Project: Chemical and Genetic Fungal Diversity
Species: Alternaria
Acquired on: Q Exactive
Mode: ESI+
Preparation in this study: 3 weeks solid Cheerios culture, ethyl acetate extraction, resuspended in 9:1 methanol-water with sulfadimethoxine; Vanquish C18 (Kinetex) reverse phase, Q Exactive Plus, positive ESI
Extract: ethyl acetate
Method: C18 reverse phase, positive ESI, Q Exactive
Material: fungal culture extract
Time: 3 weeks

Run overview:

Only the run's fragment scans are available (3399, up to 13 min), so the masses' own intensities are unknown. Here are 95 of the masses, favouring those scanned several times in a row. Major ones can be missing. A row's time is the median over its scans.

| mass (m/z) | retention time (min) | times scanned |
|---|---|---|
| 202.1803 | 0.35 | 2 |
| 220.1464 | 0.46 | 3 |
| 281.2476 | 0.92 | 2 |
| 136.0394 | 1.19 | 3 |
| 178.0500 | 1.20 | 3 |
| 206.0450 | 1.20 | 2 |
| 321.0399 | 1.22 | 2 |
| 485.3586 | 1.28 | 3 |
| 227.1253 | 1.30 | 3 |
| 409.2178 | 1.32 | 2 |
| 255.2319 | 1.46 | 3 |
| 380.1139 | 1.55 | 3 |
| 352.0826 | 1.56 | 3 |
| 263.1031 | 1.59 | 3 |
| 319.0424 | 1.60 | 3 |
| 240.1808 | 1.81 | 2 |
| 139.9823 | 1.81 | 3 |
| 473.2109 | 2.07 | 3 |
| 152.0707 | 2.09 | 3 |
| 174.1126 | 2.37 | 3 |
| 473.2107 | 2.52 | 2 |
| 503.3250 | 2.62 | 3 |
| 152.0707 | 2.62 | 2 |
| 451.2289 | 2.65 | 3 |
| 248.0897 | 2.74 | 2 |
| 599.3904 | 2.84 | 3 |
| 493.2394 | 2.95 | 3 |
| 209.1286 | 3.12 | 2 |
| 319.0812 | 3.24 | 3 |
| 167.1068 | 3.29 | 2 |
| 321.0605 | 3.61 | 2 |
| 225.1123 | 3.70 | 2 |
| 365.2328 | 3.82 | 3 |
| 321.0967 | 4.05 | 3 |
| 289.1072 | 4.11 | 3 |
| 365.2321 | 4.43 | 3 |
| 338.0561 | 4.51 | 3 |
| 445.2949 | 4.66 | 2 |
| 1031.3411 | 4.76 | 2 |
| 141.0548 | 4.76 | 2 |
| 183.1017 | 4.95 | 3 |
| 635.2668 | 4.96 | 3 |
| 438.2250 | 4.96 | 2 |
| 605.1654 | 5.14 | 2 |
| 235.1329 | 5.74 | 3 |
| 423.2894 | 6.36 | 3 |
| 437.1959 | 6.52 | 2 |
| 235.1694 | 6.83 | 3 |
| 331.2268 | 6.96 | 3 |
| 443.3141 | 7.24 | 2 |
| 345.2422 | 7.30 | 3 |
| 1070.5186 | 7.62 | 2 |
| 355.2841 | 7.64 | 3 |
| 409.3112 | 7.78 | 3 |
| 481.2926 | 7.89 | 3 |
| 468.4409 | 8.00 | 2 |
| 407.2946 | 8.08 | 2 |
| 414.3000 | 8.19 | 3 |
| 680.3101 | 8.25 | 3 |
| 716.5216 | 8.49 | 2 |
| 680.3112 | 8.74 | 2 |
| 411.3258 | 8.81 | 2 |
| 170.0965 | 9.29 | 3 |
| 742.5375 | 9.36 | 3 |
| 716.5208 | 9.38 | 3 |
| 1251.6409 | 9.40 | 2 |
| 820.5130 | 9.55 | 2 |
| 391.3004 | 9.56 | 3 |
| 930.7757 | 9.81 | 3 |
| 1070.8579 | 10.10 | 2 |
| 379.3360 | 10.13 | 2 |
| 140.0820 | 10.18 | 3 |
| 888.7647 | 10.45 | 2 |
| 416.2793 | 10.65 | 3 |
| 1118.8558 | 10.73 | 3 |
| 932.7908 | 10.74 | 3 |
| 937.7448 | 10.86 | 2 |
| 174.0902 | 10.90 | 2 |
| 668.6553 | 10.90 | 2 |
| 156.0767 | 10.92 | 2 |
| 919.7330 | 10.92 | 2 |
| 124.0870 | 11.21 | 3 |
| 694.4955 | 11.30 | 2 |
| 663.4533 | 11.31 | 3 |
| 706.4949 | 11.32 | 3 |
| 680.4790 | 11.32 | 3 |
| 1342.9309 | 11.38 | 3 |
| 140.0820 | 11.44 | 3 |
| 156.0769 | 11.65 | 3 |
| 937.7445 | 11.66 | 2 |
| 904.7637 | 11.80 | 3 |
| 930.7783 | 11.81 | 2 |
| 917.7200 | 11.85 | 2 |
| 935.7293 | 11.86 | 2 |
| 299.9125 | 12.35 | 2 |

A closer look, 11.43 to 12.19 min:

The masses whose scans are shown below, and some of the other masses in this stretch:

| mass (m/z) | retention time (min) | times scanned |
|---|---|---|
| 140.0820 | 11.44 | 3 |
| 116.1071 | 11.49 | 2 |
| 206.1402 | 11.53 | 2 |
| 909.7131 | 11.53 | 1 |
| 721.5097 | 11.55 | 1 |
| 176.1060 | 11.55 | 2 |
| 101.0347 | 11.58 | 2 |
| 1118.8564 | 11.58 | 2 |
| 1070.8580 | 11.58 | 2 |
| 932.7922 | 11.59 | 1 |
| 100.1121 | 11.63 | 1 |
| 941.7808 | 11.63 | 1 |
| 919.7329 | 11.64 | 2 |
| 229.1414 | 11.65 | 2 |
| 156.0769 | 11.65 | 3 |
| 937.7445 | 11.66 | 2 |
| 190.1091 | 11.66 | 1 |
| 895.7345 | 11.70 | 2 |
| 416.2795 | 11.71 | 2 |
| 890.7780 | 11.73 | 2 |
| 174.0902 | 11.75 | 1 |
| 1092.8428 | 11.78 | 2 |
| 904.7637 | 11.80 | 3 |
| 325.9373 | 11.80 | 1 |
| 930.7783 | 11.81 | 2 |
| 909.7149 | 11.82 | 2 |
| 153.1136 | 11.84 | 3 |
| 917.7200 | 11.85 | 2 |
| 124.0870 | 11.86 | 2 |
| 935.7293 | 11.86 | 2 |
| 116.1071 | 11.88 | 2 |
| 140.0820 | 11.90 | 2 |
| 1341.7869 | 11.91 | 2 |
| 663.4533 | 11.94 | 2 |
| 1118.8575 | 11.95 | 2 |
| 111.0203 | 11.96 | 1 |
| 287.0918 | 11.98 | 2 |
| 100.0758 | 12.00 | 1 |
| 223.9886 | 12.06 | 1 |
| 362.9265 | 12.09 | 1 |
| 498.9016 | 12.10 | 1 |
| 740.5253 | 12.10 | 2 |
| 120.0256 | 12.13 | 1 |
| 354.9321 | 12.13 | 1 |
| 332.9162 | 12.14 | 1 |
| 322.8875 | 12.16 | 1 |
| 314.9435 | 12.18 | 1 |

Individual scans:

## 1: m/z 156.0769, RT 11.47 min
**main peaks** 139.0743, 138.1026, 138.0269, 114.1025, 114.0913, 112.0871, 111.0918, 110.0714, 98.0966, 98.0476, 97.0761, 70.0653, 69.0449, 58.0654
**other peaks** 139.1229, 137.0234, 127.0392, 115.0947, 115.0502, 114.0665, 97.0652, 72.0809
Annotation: [M+H]+ of C6H9N3O2; best candidate, uncertain: histidine, NC(Cc1c[nH]cn1)C(=O)O. (p = 0.58).
Annotated peaks: 58.0654 = C3H8N+ loss of C3H2N2O2; 69.0449 = C3H5N2+ loss of C3H5NO2; 70.0653 = C4H8N+ loss of C2H2N2O2; 72.0809 = C4H10N+ loss of C2N2O2; 97.0761 = C5H9N2+ loss of CHNO2; 110.0714 = C5H8N3+ loss of CH2O2; 112.0871 = C5H10N3+ loss of CO2; 114.0665 = C4H8N3O+ loss of C2H2O; 115.0502 = C4H7N2O2+ loss of C2H3N; 139.0743 = C6H9N3O+•
Structure candidates for C6H9N3O2 [M+H]+, most likely first: histidine, NC(Cc1c[nH]cn1)C(=O)O: 0.58; none of these: 0.42

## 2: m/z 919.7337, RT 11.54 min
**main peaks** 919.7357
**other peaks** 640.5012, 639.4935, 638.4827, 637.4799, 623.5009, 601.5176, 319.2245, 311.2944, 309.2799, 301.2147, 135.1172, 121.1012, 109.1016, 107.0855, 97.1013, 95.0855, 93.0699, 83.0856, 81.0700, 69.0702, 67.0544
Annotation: Tentative composition C57H100NaO7+. (p = 0.76).
Annotated peaks: 67.0544 = C5H7+; 69.0702 = C5H9+; 81.0700 = C6H9+; 83.0856 = C6H11+; 93.0699 = C7H9+; 95.0855 = C7H11+; 97.1013 = C7H13+; 107.0855 = C8H11+; 109.1016 = C8H13+; 121.1012 = C9H13+; 135.1172 = C10H15+; 301.2147 = C18H30NaO2+; 309.2799 = C20H37O2+; 311.2944 = C20H39O2+; 319.2245 = C18H32NaO3+; 623.5009 = C39H68NaO4+; 637.4799 = C39H66NaO5+; 919.7357 = C57H100NaO7+ precursor

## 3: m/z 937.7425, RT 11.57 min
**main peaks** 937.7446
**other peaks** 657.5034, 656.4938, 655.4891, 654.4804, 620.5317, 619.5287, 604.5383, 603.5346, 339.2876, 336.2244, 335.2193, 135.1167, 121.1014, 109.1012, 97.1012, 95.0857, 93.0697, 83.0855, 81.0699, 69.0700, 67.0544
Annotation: Tentative composition C57H102NaO8+.
Annotated peaks: 67.0544 = C5H7+; 69.0700 = C5H9+; 81.0699 = C6H9+; 83.0855 = C6H11+; 93.0697 = C7H9+; 95.0857 = C7H11+; 97.1012 = C7H13+; 109.1012 = C8H13+; 121.1014 = C9H13+; 135.1167 = C10H15+; 335.2193 = C18H32NaO4+; 339.2876 = C19H40NaO3+; 603.5346 = C39H71O4+; 655.4891 = C39H68NaO6+; 937.7446 = C57H102NaO8+ precursor

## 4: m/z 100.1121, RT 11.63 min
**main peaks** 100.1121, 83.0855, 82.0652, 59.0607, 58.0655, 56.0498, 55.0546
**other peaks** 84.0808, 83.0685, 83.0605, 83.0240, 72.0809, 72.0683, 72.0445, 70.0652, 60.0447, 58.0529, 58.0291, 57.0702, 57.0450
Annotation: Ion C6H14N+, likely [M+H]+ of C6H13N; structure open.

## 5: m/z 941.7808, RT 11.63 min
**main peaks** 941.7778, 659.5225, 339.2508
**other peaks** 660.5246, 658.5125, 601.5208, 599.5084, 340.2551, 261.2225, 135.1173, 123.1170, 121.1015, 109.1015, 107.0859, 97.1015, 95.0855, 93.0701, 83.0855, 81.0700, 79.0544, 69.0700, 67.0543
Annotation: Tentative composition C57H106NaO8+.
Annotated peaks: 67.0543 = C5H7+; 69.0700 = C5H9+; 79.0544 = C6H7+; 81.0700 = C6H9+; 83.0855 = C6H11+; 93.0701 = C7H9+; 95.0855 = C7H11+; 97.1015 = C7H13+; 107.0859 = C8H11+; 109.1015 = C8H13+; 121.1015 = C9H13+; 123.1170 = C9H15+; 135.1173 = C10H15+; 339.2508 = C18H36NaO4+; 601.5208 = C39H69O4+; 659.5225 = C39H72NaO6+; 941.7778 = C57H106NaO8+ precursor

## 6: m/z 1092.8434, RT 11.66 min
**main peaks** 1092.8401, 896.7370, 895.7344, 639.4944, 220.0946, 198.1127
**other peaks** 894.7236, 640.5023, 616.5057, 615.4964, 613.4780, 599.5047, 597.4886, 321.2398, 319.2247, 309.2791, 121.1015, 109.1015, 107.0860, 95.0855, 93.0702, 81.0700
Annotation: Fragments with one fitting formula: 95.0855 C7H11+, 81.0700 C6H9+.

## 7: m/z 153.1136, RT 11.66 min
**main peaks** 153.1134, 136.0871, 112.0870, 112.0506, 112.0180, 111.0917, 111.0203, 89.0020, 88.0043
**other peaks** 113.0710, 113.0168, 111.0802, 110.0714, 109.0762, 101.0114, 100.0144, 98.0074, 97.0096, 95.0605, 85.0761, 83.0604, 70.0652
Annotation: Ion formula C7H13N4+; adduct and structure open. Much of the strong signal is not assigned to this ion.

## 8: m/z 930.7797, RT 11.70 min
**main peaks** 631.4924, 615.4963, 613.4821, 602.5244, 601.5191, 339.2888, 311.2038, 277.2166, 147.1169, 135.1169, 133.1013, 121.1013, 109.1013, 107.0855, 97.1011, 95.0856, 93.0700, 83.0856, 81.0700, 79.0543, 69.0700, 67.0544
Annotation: Ion C57H104NO8+, likely [M+NH4]+ of C57H100O8; structure open. (p = 0.85).
Annotated peaks: 67.0544 = C5H7+; 69.0700 = C5H9+; 79.0543 = C6H7+; 81.0700 = C6H9+; 83.0856 = C6H11+; 93.0700 = C7H9+; 95.0856 = C7H11+; 97.1011 = C7H13+; 107.0855 = C8H11+; 109.1013 = C8H13+; 121.1013 = C9H13+; 133.1013 = C10H13+; 135.1169 = C10H15+; 147.1169 = C11H15+; 277.2166 = C18H29O2+; 339.2888 = C21H39O3+; 601.5191 = C39H69O4+; 613.4821 = C39H65O5+; 631.4924 = C39H67O6+

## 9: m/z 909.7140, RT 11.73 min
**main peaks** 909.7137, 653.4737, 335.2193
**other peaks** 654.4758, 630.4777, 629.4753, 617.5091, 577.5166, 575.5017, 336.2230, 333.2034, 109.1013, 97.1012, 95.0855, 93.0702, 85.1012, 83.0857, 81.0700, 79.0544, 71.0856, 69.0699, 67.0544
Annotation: Tentative composition C55H98NaO8+.
Annotated peaks: 67.0544 = C5H7+; 69.0699 = C5H9+; 71.0856 = C5H11+; 79.0544 = C6H7+; 81.0700 = C6H9+; 83.0857 = C6H11+; 85.1012 = C6H13+; 93.0702 = C7H9+; 95.0855 = C7H11+; 97.1012 = C7H13+; 109.1013 = C8H13+; 333.2034 = C18H30NaO4+; 335.2193 = C18H32NaO4+; 575.5017 = C35H68NaO4+; 577.5166 = C35H70NaO4+; 629.4753 = C37H66NaO6+; 653.4737 = C39H66NaO6+; 909.7137 = C55H98NaO8+ precursor

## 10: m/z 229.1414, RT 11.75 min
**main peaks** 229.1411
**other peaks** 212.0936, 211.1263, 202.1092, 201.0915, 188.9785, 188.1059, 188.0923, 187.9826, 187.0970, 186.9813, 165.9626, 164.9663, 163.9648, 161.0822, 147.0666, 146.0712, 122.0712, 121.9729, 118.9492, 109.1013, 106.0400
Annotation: Tentative composition C10H22NaO4+. This ion alone may not settle the call.

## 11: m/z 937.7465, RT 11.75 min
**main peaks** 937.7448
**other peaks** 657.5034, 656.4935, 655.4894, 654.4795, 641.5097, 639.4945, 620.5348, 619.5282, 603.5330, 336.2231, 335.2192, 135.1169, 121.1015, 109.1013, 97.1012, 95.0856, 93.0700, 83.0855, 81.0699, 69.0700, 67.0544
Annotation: Tentative composition C57H102NaO8+.
Annotated peaks: 67.0544 = C5H7+; 69.0700 = C5H9+; 81.0699 = C6H9+; 83.0855 = C6H11+; 93.0700 = C7H9+; 95.0856 = C7H11+; 97.1012 = C7H13+; 109.1013 = C8H13+; 121.1015 = C9H13+; 135.1169 = C10H15+; 335.2192 = C18H32NaO4+; 603.5330 = C37H72NaO4+; 639.4945 = C39H68NaO5+; 655.4894 = C39H68NaO6+; 937.7448 = C57H102NaO8+ precursor

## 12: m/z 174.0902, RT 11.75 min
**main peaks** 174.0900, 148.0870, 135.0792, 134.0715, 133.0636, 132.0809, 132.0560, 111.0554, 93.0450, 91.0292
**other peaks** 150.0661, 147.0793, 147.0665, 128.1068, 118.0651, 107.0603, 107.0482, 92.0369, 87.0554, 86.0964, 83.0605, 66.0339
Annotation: Fragments with one fitting formula: 147.0665 C7H7N4+, 134.0715 C7H8N3+, 132.0809 C9H10N+, 132.0560 C7H6N3+, 118.0651 C8H8N+, 107.0603 C6H7N2+, 86.0964 C5H12N+, 66.0339 C4H4N+.

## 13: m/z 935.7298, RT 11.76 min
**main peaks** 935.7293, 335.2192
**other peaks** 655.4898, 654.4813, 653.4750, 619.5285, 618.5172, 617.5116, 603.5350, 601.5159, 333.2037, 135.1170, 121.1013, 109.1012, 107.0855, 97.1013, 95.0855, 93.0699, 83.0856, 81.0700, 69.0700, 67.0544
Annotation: Tentative composition C57H100NaO8+.
Annotated peaks: 67.0544 = C5H7+; 69.0700 = C5H9+; 81.0700 = C6H9+; 83.0856 = C6H11+; 93.0699 = C7H9+; 95.0855 = C7H11+; 97.1013 = C7H13+; 107.0855 = C8H11+; 109.1012 = C8H13+; 121.1013 = C9H13+; 135.1170 = C10H15+; 333.2037 = C18H30NaO4+; 335.2192 = C18H32NaO4+; 601.5159 = C37H70NaO4+; 603.5350 = C39H71O4+; 617.5116 = C37H70NaO5+; 653.4750 = C39H66NaO6+; 655.4898 = C39H68NaO6+; 935.7293 = C57H100NaO8+ precursor

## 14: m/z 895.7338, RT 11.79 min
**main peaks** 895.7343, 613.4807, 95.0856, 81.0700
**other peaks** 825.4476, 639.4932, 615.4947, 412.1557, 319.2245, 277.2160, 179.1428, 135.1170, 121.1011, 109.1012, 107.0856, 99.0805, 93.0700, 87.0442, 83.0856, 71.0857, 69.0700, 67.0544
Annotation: Tentative composition C55H100NaO7+.
Annotated peaks: 67.0544 = C5H7+; 69.0700 = C5H9+; 71.0857 = C5H11+; 81.0700 = C6H9+; 83.0856 = C6H11+; 87.0442 = C4H7O2+; 93.0700 = C7H9+; 95.0856 = C7H11+; 99.0805 = C6H11O+; 107.0856 = C8H11+; 109.1012 = C8H13+; 121.1011 = C9H13+; 135.1170 = C10H15+; 179.1428 = C12H19O+; 277.2160 = C18H29O2+; 319.2245 = C18H32NaO3+; 613.4807 = C37H66NaO5+; 615.4947 = C37H68NaO5+; 895.7343 = C55H100NaO7+ precursor

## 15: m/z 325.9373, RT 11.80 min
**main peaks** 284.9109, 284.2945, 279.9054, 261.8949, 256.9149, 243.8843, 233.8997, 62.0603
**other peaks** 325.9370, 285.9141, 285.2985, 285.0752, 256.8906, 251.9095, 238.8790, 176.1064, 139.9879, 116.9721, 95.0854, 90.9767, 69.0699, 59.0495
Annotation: Reads as inorganic or metal-containing ion. (p = 0.80)

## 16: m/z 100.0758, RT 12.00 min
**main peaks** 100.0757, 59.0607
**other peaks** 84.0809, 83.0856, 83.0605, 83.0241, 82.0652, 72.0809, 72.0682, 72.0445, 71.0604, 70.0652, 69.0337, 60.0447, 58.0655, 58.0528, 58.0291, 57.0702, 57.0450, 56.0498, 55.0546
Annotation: Ion formula C5H10NO+; adduct and structure open.

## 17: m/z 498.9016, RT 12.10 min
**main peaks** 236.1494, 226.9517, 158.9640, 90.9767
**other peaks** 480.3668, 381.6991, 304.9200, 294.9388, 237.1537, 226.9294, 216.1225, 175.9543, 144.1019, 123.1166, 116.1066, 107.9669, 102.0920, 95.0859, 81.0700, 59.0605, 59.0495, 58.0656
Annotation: Reads as salt cluster ion. (p = 0.96)

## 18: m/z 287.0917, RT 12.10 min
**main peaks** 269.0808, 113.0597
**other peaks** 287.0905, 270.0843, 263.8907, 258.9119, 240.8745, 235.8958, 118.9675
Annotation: Neutral losses: H2O to 269.0808. Candidate ion formulas, none certain: C16H15O5+, score 0.89. If right, neutral C16H14O5, [M+H]+. If C16H15O5+: peaks explained: 269.0808 C16H13O4+, 113.0597 C6H9O2+.

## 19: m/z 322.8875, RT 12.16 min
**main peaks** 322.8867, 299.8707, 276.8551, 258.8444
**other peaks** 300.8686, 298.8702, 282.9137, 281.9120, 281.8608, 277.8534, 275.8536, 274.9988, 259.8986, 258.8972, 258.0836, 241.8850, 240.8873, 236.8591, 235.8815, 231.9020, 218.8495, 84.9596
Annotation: Reads as inorganic or metal-containing ion. (p = 0.80)

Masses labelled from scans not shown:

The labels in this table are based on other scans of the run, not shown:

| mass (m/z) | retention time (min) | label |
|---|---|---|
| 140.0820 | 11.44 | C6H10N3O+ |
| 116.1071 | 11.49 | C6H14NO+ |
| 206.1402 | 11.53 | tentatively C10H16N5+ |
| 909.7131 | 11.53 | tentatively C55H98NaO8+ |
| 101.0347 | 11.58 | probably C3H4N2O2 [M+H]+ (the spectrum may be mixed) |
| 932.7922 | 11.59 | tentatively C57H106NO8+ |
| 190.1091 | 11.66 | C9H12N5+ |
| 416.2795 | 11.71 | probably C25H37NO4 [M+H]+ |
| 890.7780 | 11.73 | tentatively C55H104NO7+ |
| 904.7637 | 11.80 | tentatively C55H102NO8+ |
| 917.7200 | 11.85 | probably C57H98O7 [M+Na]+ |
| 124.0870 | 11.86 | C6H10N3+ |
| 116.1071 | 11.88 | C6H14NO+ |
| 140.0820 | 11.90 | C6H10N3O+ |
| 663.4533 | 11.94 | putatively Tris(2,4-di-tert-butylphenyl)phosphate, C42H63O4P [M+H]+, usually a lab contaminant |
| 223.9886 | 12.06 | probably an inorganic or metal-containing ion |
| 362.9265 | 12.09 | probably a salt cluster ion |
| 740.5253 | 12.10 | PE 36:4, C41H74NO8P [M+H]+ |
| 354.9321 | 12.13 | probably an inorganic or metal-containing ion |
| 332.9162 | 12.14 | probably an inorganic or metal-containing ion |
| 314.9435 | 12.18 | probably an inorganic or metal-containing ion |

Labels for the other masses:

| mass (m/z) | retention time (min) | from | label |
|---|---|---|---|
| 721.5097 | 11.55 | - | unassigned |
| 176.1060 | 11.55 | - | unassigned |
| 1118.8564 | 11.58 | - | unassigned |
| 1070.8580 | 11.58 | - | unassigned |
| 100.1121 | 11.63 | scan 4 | probably C6H13N [M+H]+ |
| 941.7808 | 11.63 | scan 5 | tentatively C57H106NaO8+ |
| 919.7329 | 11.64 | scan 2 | tentatively C57H100NaO7+ |
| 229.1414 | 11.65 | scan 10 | tentatively C10H22NaO4+ |
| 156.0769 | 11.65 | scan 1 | tentatively histidine, C6H9N3O2 [M+H]+ |
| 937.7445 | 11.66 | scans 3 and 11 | tentatively C57H102NaO8+ |
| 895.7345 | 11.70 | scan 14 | tentatively C55H100NaO7+ |
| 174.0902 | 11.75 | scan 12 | unassigned |
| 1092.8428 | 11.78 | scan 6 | unassigned |
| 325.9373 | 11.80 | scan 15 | probably an inorganic or metal-containing ion |
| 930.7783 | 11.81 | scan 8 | probably C57H100O8 [M+NH4]+ |
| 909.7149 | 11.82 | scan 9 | tentatively C55H98NaO8+ |
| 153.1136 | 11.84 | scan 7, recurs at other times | probably C7H13N4+ (the spectrum may be mixed) (perhaps background, or a peak's tail) |
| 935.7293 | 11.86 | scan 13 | tentatively C57H100NaO8+ |
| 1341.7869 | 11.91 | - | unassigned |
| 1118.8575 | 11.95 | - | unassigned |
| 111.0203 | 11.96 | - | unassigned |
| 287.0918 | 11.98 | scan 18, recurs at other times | unassigned (perhaps background, or a peak's tail) |
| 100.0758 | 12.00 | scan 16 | probably C5H10NO+ |
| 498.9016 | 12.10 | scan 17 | probably a salt cluster ion |
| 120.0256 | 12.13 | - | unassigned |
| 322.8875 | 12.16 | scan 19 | probably an inorganic or metal-containing ion |